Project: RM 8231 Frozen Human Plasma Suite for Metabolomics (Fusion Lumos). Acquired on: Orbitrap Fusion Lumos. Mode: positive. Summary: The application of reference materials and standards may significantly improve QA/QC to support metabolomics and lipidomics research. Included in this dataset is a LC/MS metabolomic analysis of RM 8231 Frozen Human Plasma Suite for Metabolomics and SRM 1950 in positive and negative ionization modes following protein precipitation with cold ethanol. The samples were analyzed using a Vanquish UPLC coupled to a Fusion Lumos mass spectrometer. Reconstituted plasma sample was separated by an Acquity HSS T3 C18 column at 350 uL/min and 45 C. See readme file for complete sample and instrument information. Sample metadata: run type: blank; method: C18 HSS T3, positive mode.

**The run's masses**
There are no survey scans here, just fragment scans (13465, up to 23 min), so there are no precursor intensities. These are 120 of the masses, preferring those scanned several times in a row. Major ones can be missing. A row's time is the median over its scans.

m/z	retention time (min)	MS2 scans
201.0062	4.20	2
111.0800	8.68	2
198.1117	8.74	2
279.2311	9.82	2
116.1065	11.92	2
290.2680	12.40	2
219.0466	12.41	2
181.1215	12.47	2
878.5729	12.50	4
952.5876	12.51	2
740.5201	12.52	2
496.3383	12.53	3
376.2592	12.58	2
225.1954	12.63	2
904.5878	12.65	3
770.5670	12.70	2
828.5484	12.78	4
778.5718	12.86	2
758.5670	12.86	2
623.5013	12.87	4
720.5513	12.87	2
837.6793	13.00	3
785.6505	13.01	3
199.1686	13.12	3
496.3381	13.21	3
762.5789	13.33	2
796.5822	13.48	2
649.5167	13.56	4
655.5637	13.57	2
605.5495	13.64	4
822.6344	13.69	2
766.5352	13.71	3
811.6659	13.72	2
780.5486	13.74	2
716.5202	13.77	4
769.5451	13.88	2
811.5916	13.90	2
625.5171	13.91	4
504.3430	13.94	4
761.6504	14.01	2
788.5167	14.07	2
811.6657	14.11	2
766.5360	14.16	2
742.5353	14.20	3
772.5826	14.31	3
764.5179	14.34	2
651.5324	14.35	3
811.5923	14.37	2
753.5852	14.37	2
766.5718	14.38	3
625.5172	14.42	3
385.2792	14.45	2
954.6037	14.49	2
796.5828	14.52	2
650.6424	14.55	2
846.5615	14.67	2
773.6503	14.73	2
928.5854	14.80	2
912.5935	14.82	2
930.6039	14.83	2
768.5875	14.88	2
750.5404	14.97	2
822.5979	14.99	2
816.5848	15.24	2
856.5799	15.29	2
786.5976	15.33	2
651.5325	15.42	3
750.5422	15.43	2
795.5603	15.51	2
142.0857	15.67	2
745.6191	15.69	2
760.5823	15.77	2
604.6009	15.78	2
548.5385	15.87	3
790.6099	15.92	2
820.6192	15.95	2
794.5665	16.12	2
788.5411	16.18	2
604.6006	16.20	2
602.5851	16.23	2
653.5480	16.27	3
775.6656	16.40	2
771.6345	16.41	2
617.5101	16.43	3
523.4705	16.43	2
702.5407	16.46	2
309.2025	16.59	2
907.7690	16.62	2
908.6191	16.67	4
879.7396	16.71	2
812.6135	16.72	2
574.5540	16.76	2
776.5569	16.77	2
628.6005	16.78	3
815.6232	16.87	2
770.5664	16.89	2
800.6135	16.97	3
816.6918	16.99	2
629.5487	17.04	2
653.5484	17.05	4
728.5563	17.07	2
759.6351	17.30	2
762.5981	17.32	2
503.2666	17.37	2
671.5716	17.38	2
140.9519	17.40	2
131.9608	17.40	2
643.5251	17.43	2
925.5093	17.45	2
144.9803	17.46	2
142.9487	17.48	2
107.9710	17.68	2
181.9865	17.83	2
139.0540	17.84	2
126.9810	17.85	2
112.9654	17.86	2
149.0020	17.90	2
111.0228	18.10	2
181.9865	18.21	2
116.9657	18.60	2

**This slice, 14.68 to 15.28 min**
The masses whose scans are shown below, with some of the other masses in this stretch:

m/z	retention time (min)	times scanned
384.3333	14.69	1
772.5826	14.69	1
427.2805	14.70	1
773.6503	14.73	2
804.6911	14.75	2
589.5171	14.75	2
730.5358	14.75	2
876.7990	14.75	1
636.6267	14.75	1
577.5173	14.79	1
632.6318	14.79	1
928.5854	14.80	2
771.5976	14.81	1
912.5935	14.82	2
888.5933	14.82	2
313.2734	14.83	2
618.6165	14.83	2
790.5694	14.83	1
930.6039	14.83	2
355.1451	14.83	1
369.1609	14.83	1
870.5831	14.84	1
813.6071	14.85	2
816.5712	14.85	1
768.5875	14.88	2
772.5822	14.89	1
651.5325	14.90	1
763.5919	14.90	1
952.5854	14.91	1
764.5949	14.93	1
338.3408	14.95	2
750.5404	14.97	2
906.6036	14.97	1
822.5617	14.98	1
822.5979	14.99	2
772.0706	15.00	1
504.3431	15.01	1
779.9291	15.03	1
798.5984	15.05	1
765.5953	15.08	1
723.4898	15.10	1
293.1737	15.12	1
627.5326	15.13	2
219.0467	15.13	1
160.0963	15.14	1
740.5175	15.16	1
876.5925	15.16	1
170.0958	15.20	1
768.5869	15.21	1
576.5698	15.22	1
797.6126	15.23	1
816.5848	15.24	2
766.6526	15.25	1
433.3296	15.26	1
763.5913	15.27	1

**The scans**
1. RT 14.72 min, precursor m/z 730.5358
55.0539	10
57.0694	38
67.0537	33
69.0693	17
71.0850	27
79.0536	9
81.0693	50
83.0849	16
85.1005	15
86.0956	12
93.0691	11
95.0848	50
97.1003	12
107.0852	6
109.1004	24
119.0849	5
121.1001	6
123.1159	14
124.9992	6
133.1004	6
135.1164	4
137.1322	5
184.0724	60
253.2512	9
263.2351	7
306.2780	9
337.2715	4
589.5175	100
Composition C40H77NO8P+; not identified further. Estimated probability 1.00. Class: Glycerophospholipids.

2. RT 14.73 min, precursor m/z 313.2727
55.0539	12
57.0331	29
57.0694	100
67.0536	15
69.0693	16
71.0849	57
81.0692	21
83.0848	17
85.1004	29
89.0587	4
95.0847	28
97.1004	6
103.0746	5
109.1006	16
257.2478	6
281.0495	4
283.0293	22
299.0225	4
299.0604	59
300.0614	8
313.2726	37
Composition C19H37O3+; not identified further. Estimated probability 1.00. Class: Glycerolipids. Possibly formed in the source.

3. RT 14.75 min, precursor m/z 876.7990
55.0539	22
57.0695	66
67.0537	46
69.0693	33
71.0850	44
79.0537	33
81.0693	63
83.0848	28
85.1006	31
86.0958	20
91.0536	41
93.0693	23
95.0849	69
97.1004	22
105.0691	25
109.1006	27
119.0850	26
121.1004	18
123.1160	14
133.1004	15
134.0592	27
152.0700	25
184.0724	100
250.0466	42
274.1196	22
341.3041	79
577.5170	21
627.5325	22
Formula only (level 4): ion C55H106NO6+; adduct uncertain.

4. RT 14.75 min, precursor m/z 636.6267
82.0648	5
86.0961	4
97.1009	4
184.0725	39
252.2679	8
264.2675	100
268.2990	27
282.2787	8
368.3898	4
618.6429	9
The fragments point to ceramide: Cer 18:1;O2/23:0, C41H81NO3, [M+H]+. Double-bond positions are not determined.

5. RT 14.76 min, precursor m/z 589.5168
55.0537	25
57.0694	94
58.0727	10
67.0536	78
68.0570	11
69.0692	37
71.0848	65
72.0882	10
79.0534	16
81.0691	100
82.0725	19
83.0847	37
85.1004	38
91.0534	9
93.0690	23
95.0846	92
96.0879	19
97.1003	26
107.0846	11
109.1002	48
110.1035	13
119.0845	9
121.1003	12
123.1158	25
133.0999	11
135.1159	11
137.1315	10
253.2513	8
Composition C38H69O4+; not identified further. Estimated probability 0.99. Class: Glycerolipids.

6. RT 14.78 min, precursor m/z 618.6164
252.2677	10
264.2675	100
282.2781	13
ceramide; Cer 18:1;O2/23:0; C41H81NO3; [M+H-H2O]+.

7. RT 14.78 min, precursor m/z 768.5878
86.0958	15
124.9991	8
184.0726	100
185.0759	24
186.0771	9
Level 3: PC O-36:4 | C44H82NO7P | [M+H]+.

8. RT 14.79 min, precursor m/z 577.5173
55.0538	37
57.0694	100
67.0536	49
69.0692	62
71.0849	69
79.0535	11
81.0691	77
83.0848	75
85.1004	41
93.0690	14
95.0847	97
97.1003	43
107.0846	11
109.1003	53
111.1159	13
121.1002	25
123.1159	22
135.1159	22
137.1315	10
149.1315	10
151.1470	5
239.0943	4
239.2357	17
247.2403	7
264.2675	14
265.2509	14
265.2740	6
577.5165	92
Composition C37H69O4+; not identified further. Estimated probability 1.00.

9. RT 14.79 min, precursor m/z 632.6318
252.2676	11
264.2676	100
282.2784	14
Fragments are those of a ceramide. Mass fits Cer 18:1;O2/24:0, C42H83NO3, as [M+H-H2O]+.

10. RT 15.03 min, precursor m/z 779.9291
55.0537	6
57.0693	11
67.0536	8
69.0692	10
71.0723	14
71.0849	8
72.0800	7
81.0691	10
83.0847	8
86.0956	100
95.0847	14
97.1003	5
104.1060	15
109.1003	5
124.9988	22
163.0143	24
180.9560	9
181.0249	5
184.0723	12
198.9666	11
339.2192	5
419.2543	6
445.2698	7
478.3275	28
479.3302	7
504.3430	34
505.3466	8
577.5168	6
Small ions: 104.1060 C5H14NO+, 95.0847 C7H11+, 86.0956 C5H12N+, 81.0691 C6H9+, 57.0693 C4H9+. Commonly read as 104.1060 (choline), though other structures fit.

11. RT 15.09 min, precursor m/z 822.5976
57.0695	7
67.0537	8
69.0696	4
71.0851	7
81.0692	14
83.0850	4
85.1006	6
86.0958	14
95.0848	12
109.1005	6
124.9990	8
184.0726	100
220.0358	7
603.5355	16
Best ion formula, uncertain: C47H85NO8P+. Estimated probability 0.86.

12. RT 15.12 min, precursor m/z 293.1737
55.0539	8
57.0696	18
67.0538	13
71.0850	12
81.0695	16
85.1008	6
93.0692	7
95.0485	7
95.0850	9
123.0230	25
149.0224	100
C17H25O4+; most likely C17H24O4 as [M+H]+. No structure assigned. Estimated probability 0.95.

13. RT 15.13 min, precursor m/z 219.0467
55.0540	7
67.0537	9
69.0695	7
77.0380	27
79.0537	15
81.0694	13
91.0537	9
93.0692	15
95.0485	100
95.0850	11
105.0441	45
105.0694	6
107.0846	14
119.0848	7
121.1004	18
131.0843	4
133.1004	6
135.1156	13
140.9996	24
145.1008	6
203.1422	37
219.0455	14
Mass differences fit C6H6 to 140.9996. [M+H]+ of C12H10O2S: Diphenylsulfone, O=S(=O)(c1ccccc1)c1ccccc1.

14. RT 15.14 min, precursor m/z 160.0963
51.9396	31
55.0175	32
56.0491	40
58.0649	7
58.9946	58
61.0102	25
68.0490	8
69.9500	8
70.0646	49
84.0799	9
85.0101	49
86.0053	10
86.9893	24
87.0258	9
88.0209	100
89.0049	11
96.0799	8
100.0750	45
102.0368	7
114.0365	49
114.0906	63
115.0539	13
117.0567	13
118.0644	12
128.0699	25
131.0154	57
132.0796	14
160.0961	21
Mass differences fit CH4O to 128.0699, CH2O2 to 114.0906, C2H4O2 to 100.0750. C7H14NO3+; most likely C7H13NO3 as [M+H]+. No structure assigned. Some main peaks are unassigned, so the spectrum may be mixed.

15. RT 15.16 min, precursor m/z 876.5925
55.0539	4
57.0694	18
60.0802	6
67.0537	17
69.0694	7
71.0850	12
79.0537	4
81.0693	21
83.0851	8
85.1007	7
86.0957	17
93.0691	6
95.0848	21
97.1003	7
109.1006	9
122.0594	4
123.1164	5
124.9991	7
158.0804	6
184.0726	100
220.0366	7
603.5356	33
Small ions: 95.0848 C7H11+, 86.0957 C5H12N+, 81.0693 C6H9+, 67.0537 C5H7+, 57.0694 C4H9+.

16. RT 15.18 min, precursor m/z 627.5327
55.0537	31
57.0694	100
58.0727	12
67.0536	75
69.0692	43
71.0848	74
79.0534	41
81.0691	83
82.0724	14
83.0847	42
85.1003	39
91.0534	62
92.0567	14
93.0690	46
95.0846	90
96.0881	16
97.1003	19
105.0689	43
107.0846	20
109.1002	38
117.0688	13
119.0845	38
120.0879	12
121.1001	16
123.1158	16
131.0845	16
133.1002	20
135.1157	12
Best ion formula, uncertain: C41H71O4+. Estimated probability 0.51.

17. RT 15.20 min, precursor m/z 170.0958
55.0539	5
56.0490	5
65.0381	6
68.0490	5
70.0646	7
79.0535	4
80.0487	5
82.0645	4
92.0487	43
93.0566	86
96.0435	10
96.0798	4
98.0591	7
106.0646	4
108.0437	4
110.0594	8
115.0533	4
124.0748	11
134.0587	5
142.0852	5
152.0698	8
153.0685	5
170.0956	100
Mass differences fit C6H6 to 92.0487. Composition C12H12N+; not identified further. A better scan would help confirm this. Estimated probability 0.98.

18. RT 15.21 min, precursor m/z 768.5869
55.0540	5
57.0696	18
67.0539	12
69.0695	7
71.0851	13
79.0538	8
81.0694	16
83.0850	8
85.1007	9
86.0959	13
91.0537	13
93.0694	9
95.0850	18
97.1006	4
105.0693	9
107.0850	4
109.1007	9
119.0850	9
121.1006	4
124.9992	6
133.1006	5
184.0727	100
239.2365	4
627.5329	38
Level 3: PC O-36:4 | C44H82NO7P | [M+H]+.

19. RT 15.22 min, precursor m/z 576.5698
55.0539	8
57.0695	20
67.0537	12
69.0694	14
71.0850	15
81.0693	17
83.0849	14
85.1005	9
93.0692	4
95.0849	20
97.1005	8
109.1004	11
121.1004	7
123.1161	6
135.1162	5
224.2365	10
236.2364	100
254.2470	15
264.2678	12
Composition C38H74NO2+; not identified further. Estimated probability 0.99.

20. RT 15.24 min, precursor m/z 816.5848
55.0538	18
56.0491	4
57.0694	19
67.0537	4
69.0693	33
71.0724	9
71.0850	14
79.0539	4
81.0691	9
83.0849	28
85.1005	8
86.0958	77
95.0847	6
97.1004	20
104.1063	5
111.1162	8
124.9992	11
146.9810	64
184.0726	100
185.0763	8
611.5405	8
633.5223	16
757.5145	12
Composition C46H84NNaO7P+; not identified further. This ion alone may not settle the call. Estimated probability 0.95.

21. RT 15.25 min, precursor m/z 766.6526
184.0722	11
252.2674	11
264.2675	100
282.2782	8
C46H88NO7+; most likely C46H89NO8 as [M+H-H2O]+. No structure assigned. Estimated probability 0.95.

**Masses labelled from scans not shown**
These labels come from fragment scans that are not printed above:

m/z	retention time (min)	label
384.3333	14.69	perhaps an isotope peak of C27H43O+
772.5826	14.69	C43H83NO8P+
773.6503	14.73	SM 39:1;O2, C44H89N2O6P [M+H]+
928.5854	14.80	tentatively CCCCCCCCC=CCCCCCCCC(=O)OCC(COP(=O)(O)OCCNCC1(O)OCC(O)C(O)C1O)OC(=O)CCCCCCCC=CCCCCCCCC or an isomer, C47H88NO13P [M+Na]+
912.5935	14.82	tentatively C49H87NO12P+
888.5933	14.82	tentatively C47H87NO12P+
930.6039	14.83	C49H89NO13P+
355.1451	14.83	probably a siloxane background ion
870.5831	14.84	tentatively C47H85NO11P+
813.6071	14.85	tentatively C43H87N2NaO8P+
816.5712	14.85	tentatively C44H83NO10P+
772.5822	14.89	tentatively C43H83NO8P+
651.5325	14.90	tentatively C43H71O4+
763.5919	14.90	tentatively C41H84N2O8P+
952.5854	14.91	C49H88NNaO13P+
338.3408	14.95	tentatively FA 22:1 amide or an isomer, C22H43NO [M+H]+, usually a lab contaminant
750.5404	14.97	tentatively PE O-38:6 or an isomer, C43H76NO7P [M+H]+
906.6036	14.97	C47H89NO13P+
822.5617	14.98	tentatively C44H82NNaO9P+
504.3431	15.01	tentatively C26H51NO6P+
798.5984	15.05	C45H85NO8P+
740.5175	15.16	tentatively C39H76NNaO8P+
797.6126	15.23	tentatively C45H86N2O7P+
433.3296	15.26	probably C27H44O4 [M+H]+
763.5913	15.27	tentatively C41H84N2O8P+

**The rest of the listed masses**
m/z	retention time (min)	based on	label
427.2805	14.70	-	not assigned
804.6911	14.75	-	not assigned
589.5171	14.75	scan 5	C38H69O4+
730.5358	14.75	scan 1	C40H77NO8P+
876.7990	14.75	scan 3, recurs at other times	C55H106NO6+ (perhaps background, or a peak's tail)
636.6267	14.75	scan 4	Cer 18:1;O2/23:0, C41H81NO3 [M+H]+
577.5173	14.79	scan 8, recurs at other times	C37H69O4+ (perhaps background, or a peak's tail)
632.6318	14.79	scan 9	Cer 18:1;O2/24:0, C42H83NO3 [M+H-H2O]+
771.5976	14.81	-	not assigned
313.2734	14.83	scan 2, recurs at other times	C19H37O3+ (perhaps background, or a peak's tail)
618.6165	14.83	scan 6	Cer 18:1;O2/23:0, C41H81NO3 [M+H-H2O]+
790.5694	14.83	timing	probably [M+Na]+ of the molecule that gives 768.5875 (PC O-36:4)
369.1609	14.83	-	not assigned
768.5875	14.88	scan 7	PC O-36:4, C44H82NO7P [M+H]+
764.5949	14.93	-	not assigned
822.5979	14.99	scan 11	tentatively C47H85NO8P+
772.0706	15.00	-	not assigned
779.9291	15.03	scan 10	not assigned
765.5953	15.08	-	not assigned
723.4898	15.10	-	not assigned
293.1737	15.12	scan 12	probably C17H24O4 [M+H]+
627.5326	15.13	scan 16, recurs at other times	tentatively C41H71O4+ (perhaps background, or a peak's tail)
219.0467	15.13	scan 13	likely Diphenylsulfone, C12H10O2S [M+H]+, usually a lab contaminant
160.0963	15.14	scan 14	probably C7H13NO3 [M+H]+ (the spectrum may be mixed)
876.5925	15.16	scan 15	not assigned
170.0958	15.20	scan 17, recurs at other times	probably C12H12N+ (perhaps background, or a peak's tail)
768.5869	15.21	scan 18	PC O-36:4, C44H82NO7P [M+H]+
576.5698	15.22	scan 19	C38H74NO2+
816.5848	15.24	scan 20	probably C46H84NNaO7P+
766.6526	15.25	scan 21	probably C46H89NO8 [M+H-H2O]+

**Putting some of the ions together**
- At 14.88 min, 2 masses probably come from one molecule, PC O-36:4 (C44H82NO7P): 768.5875 [M+H]+ and 790.5694 [M+Na]+.